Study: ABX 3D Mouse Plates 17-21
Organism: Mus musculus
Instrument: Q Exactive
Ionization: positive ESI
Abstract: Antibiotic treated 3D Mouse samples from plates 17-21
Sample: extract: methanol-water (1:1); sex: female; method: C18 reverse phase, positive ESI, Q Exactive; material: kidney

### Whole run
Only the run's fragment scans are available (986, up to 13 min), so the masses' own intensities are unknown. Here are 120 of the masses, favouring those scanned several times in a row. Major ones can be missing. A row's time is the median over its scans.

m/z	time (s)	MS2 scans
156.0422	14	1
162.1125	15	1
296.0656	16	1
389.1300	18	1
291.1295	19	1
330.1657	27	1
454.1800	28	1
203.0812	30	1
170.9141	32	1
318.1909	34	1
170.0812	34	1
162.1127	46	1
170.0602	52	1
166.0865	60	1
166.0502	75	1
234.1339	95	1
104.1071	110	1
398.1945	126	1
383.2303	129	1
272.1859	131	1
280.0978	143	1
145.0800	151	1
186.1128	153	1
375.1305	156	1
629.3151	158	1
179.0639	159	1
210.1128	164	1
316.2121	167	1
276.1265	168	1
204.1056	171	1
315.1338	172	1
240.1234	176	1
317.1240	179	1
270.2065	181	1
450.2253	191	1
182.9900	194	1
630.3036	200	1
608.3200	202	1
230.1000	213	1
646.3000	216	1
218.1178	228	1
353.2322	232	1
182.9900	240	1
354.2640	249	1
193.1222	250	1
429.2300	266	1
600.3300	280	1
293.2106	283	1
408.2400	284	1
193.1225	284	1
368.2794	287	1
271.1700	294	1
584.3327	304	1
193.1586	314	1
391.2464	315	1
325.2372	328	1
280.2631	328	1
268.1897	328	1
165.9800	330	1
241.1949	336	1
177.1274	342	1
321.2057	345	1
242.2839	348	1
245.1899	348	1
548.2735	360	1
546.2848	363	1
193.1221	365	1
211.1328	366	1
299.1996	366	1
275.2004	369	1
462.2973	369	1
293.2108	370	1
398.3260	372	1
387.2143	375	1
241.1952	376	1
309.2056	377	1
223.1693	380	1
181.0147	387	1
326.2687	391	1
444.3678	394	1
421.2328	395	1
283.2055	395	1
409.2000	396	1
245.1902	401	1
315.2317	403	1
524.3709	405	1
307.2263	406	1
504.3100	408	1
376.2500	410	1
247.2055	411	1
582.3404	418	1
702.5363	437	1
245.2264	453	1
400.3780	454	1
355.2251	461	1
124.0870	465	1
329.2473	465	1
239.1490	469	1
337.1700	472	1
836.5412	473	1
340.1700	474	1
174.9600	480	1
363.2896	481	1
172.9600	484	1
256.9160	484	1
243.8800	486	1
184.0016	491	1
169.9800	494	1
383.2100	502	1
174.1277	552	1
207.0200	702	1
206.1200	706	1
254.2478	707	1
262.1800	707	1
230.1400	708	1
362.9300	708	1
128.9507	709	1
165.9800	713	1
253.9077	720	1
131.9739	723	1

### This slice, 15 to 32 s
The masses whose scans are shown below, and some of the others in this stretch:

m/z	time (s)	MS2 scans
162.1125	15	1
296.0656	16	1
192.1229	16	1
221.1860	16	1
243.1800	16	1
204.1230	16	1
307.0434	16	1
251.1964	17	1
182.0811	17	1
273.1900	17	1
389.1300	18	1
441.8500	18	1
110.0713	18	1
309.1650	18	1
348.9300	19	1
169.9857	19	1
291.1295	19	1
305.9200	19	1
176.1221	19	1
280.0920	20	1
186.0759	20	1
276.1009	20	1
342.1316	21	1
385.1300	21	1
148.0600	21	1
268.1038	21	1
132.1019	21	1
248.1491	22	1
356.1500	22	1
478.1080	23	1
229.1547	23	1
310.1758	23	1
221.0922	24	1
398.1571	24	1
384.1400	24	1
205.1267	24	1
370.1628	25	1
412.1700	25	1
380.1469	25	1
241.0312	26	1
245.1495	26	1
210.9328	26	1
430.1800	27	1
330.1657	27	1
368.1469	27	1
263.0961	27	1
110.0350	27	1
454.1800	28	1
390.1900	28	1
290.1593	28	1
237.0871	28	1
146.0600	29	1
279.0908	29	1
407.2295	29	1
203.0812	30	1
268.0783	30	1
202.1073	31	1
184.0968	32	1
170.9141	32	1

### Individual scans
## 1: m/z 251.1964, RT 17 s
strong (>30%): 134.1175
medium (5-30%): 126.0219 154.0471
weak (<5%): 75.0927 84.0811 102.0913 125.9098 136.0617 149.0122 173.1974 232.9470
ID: Ion formula C11H27N2O4+; adduct and structure open. (p = 0.96). Likely class: Carboxylic acids and derivatives.
Possible structures for C11H23NO4 [M+NH4]+ (probability):
- tert-butyl N,N-bis(2-methoxyethyl)carbamate, COCCN(CCOC)C(=O)OC(C)(C)C, p=0.31
- none of these, p=0.69
Peak formulas, by exact mass:
- 102.0913: C5H12NO+
- 134.1175: C6H16NO2+

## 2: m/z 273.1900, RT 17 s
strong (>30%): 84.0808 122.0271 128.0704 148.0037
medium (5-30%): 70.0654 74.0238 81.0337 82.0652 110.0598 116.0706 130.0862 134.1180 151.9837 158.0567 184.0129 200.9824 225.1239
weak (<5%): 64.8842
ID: Low-mass fragments fit 134.1180 C6H16NO2+, 128.0704 C6H10NO2+, 110.0598 C6H8NO+, 70.0654 C4H8N+.

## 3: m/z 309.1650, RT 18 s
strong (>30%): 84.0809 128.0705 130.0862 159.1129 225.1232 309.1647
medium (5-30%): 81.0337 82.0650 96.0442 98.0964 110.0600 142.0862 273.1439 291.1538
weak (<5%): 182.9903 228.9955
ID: Level 3: C12H24N2O7 | [M+H]+ | fructosyl-lysine or isomer | NC(CCCCNCC(=O)C(O)C(O)C(O)CO)C(=O)O. (Organic acids and derivatives > Carboxylic acids and derivatives).
Peak formulas, by exact mass:
- 81.0337: C5H5O+
- 82.0650: C5H8N+
- 84.0809: C5H10N+
- 96.0442: C5H6NO+
- 98.0964: C6H12N+
- 110.0600: C6H8NO+
- 128.0705: C6H10NO2+
- 130.0862: C6H12NO2+
- 159.1129: C7H15N2O2+
- 225.1232: C11H17N2O3+
- 273.1439: C12H21N2O5+ loss of 2 H2O
- 309.1647: C12H25N2O7+ precursor

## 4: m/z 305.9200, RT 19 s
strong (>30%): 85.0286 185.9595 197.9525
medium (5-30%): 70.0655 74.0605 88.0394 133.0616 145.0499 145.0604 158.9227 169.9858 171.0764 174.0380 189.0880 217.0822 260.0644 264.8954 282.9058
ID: Low-mass fragments fit 88.0394 C3H6NO2+, 85.0286 C4H5O2+, 74.0605 C3H8NO+, 70.0655 C4H8N+.

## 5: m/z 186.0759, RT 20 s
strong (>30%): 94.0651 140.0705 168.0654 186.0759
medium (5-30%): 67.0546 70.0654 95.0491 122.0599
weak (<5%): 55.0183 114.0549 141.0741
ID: Likely formula C8H11NO4 ([M+H]+, ion C8H12NO4+). (p = 0.84). Likely class: Carboxylic acids and derivatives.
Possible structures for C8H11NO4 [M+H]+ (probability):
- 2-aminooct-4-ynedioic acid, NC(CC#CCCC(=O)O)C(=O)O, p=0.21
- 3-[(E)-2-carboxyethenyl]pyrrolidine-2-carboxylic acid, O=C(O)C=CC1CCNC1C(=O)O, p=0.04
- 2-amino-4-prop-1-ynylpentanedioic acid, CC#CC(CC(N)C(=O)O)C(=O)O, p=0.04
- none of these, p=0.71
Peak formulas, by exact mass:
- 67.0546: C5H7+
- 70.0654: C4H8N+
- 94.0651: C6H8N+ loss of C2H4O4
- 95.0491: C6H7O+ loss of C2H5NO3
- 114.0549: C5H8NO2+ loss of C3H4O2
- 122.0599: C7H8NO+ loss of CH2O2 + H2O
- 140.0705: C7H10NO2+ loss of CH2O2
- 168.0654: C8H10NO3+ loss of H2O
- 186.0759: C8H12NO4+ precursor

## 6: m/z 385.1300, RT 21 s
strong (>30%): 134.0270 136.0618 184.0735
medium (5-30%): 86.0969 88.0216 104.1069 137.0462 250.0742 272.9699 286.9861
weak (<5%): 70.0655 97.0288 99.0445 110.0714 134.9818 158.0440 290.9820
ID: C14H20N6O5S, [M+H]+: S-adenosylhomocysteine or an isomer (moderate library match). c12ncn(C3OC(CSCCC(N)C(=O)O)C(O)C3O)c1ncnc2N.
Peak formulas, by exact mass:
- 88.0216: C3H6NS+
- 97.0288: C5H5O2+
- 99.0445: C5H7O2+
- 134.0270: C4H8NO2S+
- 136.0618: C5H6N5+
- 250.0742: C9H16NO5S+

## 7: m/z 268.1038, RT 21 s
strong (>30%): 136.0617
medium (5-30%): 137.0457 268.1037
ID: Likely formula C10H13N5O4 ([M+H]+, ion C10H14N5O4+). (p = 0.77). Likely class: Purine nucleosides.
Possible structures for C10H13N5O4 [M+H]+ (probability):
- Adenosine, Nc1ncnc2c1ncn2C1OC(CO)C(O)C1O, p=0.38
- 2-(hydroxymethyl)-5-(2-imino-1H-purin-9-yl)oxolane-3,4-diol, N=c1nc2c(c[nH]1)ncn2C1OC(CO)C(O)C1O, p=0.06
- 2-(6-aminopurin-9-yl)-5-methoxyoxolane-3,4-diol, COC1OC(n2cnc3c(N)ncnc32)C(O)C1O, p=0.05
- 2-(6-aminopurin-9-yl)oxane-3,4,5-triol, Nc1ncnc2c1ncn2C1OCC(O)C(O)C1O, p=0.04
- none of these, p=0.47
Peak formulas, by exact mass:
- 136.0617: C5H6N5+
- 137.0457: C5H5N4O+
- 268.1037: C10H14N5O4+ precursor

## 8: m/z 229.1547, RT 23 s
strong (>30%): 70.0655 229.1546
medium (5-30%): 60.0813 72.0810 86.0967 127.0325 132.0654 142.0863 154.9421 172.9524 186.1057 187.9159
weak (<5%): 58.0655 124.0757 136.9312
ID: Ion formula C11H21N2O3+; adduct and structure open. (p = 0.99).
Peak formulas, by exact mass:
- 60.0813: C3H10N+
- 70.0655: C4H8N+
- 72.0810: C4H10N+
- 86.0967: C5H12N+
- 124.0757: C7H10NO+
- 132.0654: C5H10NO3+ loss of C6H11N
- 142.0863: C7H12NO2+ loss of C4H9NO
- 229.1546: C11H21N2O3+ precursor

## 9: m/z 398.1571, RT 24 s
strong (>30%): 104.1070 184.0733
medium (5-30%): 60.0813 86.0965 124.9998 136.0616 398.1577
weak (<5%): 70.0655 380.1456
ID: A weak lead: LPC 7:2;O2, C15H28NO9P, [M+H]+. (p = 0.52).
Peak formulas, by exact mass:
- 60.0813: C3H10N+
- 86.0965: C5H12N+
- 104.1070: C5H14NO+
- 124.9998: C2H6O4P+
- 184.0733: C5H15NO4P+
- 398.1577: C15H29NO9P+ precursor

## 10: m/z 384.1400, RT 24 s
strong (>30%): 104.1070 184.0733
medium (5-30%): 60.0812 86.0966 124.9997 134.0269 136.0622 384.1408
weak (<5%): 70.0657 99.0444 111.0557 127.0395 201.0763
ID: A weak lead: LPC 6:2;O2, C14H26NO9P, [M+H]+. (p = 0.69).
Peak formulas, by exact mass:
- 60.0812: C3H10N+
- 70.0657: C4H8N+
- 86.0966: C5H12N+
- 99.0444: C5H7O2+
- 104.1070: C5H14NO+
- 124.9997: C2H6O4P+
- 184.0733: C5H15NO4P+
- 201.0763: C9H13O5+
- 384.1408: C14H27NO9P+ precursor

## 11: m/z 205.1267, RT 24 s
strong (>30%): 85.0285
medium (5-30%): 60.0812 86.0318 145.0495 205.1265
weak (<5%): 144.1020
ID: Ion formula C9H18NO4+; adduct and structure open. (p = 0.98) Likely class: Carboxylic acids and derivatives. What was isolated is the M+1 isotope of that ion.

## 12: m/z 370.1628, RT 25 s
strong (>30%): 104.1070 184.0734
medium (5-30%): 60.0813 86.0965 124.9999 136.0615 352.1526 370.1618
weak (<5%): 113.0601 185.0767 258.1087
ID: A weak lead: LPC 6:1;O, C14H28NO8P, [M+H]+. (p = 0.86).
Peak formulas, by exact mass:
- 60.0813: C3H10N+
- 86.0965: C5H12N+
- 104.1070: C5H14NO+
- 124.9999: C2H6O4P+
- 184.0734: C5H15NO4P+
- 352.1526: C14H27NO7P+ loss of H2O
- 370.1618: C14H29NO8P+ precursor

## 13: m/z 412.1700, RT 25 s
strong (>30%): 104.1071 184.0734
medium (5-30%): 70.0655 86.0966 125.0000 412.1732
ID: Low-mass fragments fit 104.1071 C5H14NO+, 86.0966 C5H12N+, 70.0655 C4H8N+.

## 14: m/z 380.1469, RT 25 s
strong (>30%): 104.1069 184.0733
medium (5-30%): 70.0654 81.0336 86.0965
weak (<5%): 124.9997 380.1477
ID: Appears at about the same time as scan 9, and together they fit one molecule, C15H28NO9P, as [M+H]+ there and [M+H-H2O]+ here. From this scan alone: Low-mass fragments fit 104.1069 C5H14NO+, 86.0965 C5H12N+, 81.0336 C5H5O+, 70.0654 C4H8N+. Formula candidates: C20H23NNaO5+ 0.42.

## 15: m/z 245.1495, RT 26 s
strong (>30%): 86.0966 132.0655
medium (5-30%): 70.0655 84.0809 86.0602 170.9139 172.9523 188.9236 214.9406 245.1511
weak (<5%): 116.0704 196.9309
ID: [M+H]+ of C11H20N2O4; a weak lead is CC(C)CC(N)C(=O)N1CC(O)CC1C(=O)O or something close to it. (p = 0.67). Likely class: Carboxylic acids and derivatives.
Peak formulas, by exact mass:
- 70.0655: C4H8N+
- 84.0809: C5H10N+
- 86.0602: C4H8NO+
- 86.0966: C5H12N+
- 132.0655: C5H10NO3+
- 245.1511: C11H21N2O4+ precursor

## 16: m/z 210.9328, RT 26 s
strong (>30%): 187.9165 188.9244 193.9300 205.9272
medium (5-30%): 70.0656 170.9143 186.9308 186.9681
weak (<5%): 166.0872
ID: Likely inorganic or metal-containing ion. (p = 0.80)

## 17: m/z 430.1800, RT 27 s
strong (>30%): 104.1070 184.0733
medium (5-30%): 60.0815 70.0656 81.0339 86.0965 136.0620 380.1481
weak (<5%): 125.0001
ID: Low-mass fragments fit 136.0620 C5H6N5+, 104.1070 C5H14NO+, 86.0965 C5H12N+, 81.0339 C5H5O+, 70.0656 C4H8N+.

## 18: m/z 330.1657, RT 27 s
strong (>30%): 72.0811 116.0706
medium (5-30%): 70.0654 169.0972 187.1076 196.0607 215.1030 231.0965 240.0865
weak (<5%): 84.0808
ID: [M+H]+ of C14H23N3O6; probably Val-Asp-Pro, CC(C)C(N)C(=O)NC(CC(=O)O)C(=O)N1CCCC1C(=O)O or a near isomer. (p = 0.77). Likely class: Carboxylic acids and derivatives.
Peak formulas, by exact mass:
- 70.0654: C4H8N+
- 72.0811: C4H10N+
- 84.0808: C5H10N+
- 116.0706: C5H10NO2+
- 169.0972: C8H13N2O2+
- 187.1076: C8H15N2O3+
- 196.0607: C9H10NO4+
- 215.1030: C9H15N2O4+
- 240.0865: C11H14NO5+ loss of C3H10N2O

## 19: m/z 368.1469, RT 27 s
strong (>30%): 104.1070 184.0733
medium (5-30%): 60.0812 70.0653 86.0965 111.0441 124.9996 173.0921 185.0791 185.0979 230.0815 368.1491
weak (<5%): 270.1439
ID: Best ion formula, uncertain: C14H27NO8P+. This ion alone may not settle the call. (p = 0.61).
Peak formulas, by exact mass:
- 60.0812: C3H10N+
- 70.0653: C4H8N+
- 86.0965: C5H12N+
- 104.1070: C5H14NO+
- 111.0441: C6H7O2+
- 124.9996: C2H6O4P+
- 184.0733: C5H15NO4P+
- 230.0815: C13H12NO3+
- 368.1491: C14H27NO8P+ precursor

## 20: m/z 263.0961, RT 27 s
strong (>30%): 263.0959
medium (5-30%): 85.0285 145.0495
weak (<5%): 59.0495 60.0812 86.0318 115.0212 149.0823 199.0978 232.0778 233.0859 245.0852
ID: Ion formula C12H15N4OS+; adduct and structure open.

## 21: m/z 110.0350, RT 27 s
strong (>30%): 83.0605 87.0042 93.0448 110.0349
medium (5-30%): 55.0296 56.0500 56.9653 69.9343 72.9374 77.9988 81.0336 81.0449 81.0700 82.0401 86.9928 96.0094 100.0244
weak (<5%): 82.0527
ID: Best ion formula, uncertain: C4H4N3O+. The call may need more than this one scan.

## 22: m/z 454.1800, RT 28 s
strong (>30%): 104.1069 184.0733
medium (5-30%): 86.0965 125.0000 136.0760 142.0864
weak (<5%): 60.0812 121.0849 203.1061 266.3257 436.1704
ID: Low-mass fragments fit 142.0864 C7H12NO2+, 136.0760 C8H10NO+, 104.1069 C5H14NO+, 86.0965 C5H12N+. Formula candidates: C24H28N3O4S+ 0.46.

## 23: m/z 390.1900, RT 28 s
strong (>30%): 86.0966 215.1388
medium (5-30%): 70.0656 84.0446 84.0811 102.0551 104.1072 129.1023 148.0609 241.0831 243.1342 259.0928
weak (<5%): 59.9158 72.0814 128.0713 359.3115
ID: Low-mass fragments fit 129.1023 C6H13N2O+, 104.1072 C5H14NO+, 102.0551 C4H8NO2+, 86.0966 C5H12N+, 84.0811 C5H10N+, 84.0446 C4H6NO+, 70.0656 C4H8N+.

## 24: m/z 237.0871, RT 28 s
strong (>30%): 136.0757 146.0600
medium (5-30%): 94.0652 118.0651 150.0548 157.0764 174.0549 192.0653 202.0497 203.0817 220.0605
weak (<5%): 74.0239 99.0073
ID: Neutral formula C11H12N2O4 ([M+H]+); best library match Formylkynurenine, SMILES NC(CC(=O)c1ccccc1NC=O)C(=O)O. Regioisomers cannot be ruled out by MS2.
Peak formulas, by exact mass:
- 74.0239: C2H4NO2+
- 94.0652: C6H8N+
- 99.0073: C4H3O3+
- 118.0651: C8H8N+
- 136.0757: C8H10NO+
- 146.0600: C9H8NO+ loss of C2H5NO3
- 150.0548: C8H8NO2+ loss of C3H5NO2
- 174.0549: C10H8NO2+ loss of CH5NO2
- 192.0653: C10H10NO3+ loss of CH3NO
- 202.0497: C11H8NO3+ loss of H2O + NH3
- 220.0605: C11H10NO4+ loss of NH3

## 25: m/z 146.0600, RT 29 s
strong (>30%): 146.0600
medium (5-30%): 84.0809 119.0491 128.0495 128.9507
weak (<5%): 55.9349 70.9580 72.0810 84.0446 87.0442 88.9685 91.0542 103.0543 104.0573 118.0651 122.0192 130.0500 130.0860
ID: Ion formula C9H8NO+; adduct and structure open. Possibly formed in the source.

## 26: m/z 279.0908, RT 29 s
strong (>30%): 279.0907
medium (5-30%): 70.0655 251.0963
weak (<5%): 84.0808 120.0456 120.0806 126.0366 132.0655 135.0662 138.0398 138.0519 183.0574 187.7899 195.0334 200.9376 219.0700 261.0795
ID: Precursor loses CO to 251.0963. Formula candidates: C12H15N4O2S+ 0.67. The first would be C12H14N4O2S as [M+H]+. Assuming C12H15N4O2S+: assigned product ions: 261.0795 C12H13N4OS+, 251.0963 C11H15N4OS+, 219.0700 C10H11N4S+, 195.0334 C7H7N4OS+, 135.0662 C6H7N4+, 126.0366 C6H8NS+, 120.0806 C8H10N+, 84.0808 C5H10N+, 70.0655 C4H8N+.

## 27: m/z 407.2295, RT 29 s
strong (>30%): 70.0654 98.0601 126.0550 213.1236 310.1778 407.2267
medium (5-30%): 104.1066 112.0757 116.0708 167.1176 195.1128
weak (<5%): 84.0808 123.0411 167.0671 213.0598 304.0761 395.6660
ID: Likely formula C20H30N4O5 ([M+H]+, ion C20H31N4O5+). (p = 0.96).
Possible structures for C20H30N4O5 [M+H]+ (probability):
- O=C(O)C1CCCN1C(=O)C1CCCN1C(=O)C1CCCN1C(=O)C1CCCN1 (in silico), p=0.22
- O=C(OC(=O)C1CCCN1C(=O)C1CCCN1)C1CCCN1C(=O)C1CCCN1, p=0.04
- none of these, p=0.74
Peak formulas, by exact mass:
- 70.0654: C4H8N+
- 98.0601: C5H8NO+
- 104.1066: C5H14NO+
- 112.0757: C6H10NO+
- 116.0708: C5H10NO2+
- 126.0550: C6H8NO2+
- 167.1176: C9H15N2O+
- 195.1128: C10H15N2O2+
- 213.1236: C10H17N2O3+
- 407.2267: C20H31N4O5+ precursor

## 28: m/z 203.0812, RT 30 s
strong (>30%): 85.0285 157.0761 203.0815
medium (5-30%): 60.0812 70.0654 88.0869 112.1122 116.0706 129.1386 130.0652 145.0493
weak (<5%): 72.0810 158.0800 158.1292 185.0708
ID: Ion formula C11H11N2O2+; adduct and structure open. (p = 0.99).
Possible structures for C11H10N2O2 [M+H]+ (probability):
- Imino-tryptophan, N=C(Cc1c[nH]c2ccccc12)C(=O)O, p=0.07
- 1,2,3,6-tetrahydropyrrolo[3,2-e]indole-2-carboxylic acid, O=C(O)C1Cc2c(ccc3[nH]ccc23)N1, p=0.05
- none of these, p=0.88
Peak formulas, by exact mass:
- 85.0285: C4H5O2+
- 130.0652: C9H8N+ loss of C2H3NO2
- 157.0761: C10H9N2+ loss of CH2O2
- 185.0708: C11H9N2O+ loss of H2O
- 203.0815: C11H11N2O2+ precursor

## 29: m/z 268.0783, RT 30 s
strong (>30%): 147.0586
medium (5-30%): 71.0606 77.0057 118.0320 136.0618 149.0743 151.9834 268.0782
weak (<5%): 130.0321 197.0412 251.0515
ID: Likely formula C8H17N3O3S2 ([M+H]+, ion C8H18N3O3S2+). (p = 0.97).
Possible structures for C8H17N3O3S2 [M+H]+ (probability):
- NCCC(=O)NCCSSCC(N)C(=O)O (in silico), p=0.21
- none of these, p=0.79
Peak formulas, by exact mass:
- 71.0606: C3H7N2+
- 77.0057: C2H5OS+
- 118.0320: C4H8NOS+
- 147.0586: C5H11N2OS+
- 149.0743: C5H13N2OS+
- 151.9834: C3H6NO2S2+
- 268.0782: C8H18N3O3S2+ precursor

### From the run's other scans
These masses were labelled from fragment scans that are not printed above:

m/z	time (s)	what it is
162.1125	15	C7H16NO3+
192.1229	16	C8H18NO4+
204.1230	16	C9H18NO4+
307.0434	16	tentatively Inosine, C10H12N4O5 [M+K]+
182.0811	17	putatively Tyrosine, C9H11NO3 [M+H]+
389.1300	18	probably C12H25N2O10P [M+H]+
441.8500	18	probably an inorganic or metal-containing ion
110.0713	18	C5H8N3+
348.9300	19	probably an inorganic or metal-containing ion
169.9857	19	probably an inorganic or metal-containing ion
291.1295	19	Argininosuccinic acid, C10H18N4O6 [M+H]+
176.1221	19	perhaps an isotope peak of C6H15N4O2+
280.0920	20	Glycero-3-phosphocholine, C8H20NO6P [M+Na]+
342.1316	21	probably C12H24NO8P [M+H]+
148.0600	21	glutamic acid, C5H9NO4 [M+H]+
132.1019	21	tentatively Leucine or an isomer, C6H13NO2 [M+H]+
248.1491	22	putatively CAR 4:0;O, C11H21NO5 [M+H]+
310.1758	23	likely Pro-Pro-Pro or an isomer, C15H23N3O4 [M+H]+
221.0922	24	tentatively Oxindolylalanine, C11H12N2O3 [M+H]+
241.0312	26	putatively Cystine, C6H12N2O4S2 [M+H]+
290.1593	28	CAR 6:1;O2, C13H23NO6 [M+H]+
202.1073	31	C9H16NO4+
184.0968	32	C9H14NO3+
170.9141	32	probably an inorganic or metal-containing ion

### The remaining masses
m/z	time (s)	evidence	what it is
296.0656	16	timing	probably [M+K]+ of the molecule that gives 280.0920 (Glycero-3-phosphocholine)
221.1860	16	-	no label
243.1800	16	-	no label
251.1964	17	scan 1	C11H27N2O4+
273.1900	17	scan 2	no label
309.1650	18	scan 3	tentatively fructosyl-lysine or an isomer, C12H24N2O7 [M+H]+
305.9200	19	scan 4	no label
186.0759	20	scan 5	probably C8H11NO4 [M+H]+
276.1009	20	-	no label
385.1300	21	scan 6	tentatively S-adenosylhomocysteine or an isomer, C14H20N6O5S [M+H]+
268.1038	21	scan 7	probably C10H13N5O4 [M+H]+
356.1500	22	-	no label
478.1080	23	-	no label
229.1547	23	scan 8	C11H21N2O3+
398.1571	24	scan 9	tentatively LPC 7:2;O2, C15H28NO9P [M+H]+
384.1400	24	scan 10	tentatively LPC 6:2;O2, C14H26NO9P [M+H]+
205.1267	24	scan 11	perhaps an isotope peak of C9H18NO4+
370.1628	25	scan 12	tentatively LPC 6:1;O, C14H28NO8P [M+H]+
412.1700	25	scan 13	no label
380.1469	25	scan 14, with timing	probably [M+H-H2O]+ of the molecule that gives 398.1571 (tentatively LPC 7:2;O2)
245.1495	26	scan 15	tentatively CC(C)CC(N)C(=O)N1CC(O)CC1C(=O)O or an isomer, C11H20N2O4 [M+H]+
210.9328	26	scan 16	probably an inorganic or metal-containing ion
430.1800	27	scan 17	no label
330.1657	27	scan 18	likely Val-Asp-Pro or an isomer, C14H23N3O6 [M+H]+
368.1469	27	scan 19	tentatively C14H27NO8P+
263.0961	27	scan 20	probably C12H15N4OS+
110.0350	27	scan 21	tentatively C4H4N3O+
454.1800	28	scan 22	no label
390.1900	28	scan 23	no label
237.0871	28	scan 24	putatively Formylkynurenine, C11H12N2O4 [M+H]+
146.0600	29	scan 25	probably C9H8NO+
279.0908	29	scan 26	no label
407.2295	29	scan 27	probably C20H30N4O5 [M+H]+
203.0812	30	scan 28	C11H11N2O2+
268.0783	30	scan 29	probably C8H17N3O3S2 [M+H]+

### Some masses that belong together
- At 20 s, 2 masses probably come from one molecule, Glycero-3-phosphocholine (C8H20NO6P): 280.0920 [M+Na]+ and 296.0656 [M+K]+.
- At 24 s, 2 masses probably come from one molecule, tentatively LPC 7:2;O2 (C15H28NO9P): 398.1571 [M+H]+ and 380.1469 [M+H-H2O]+.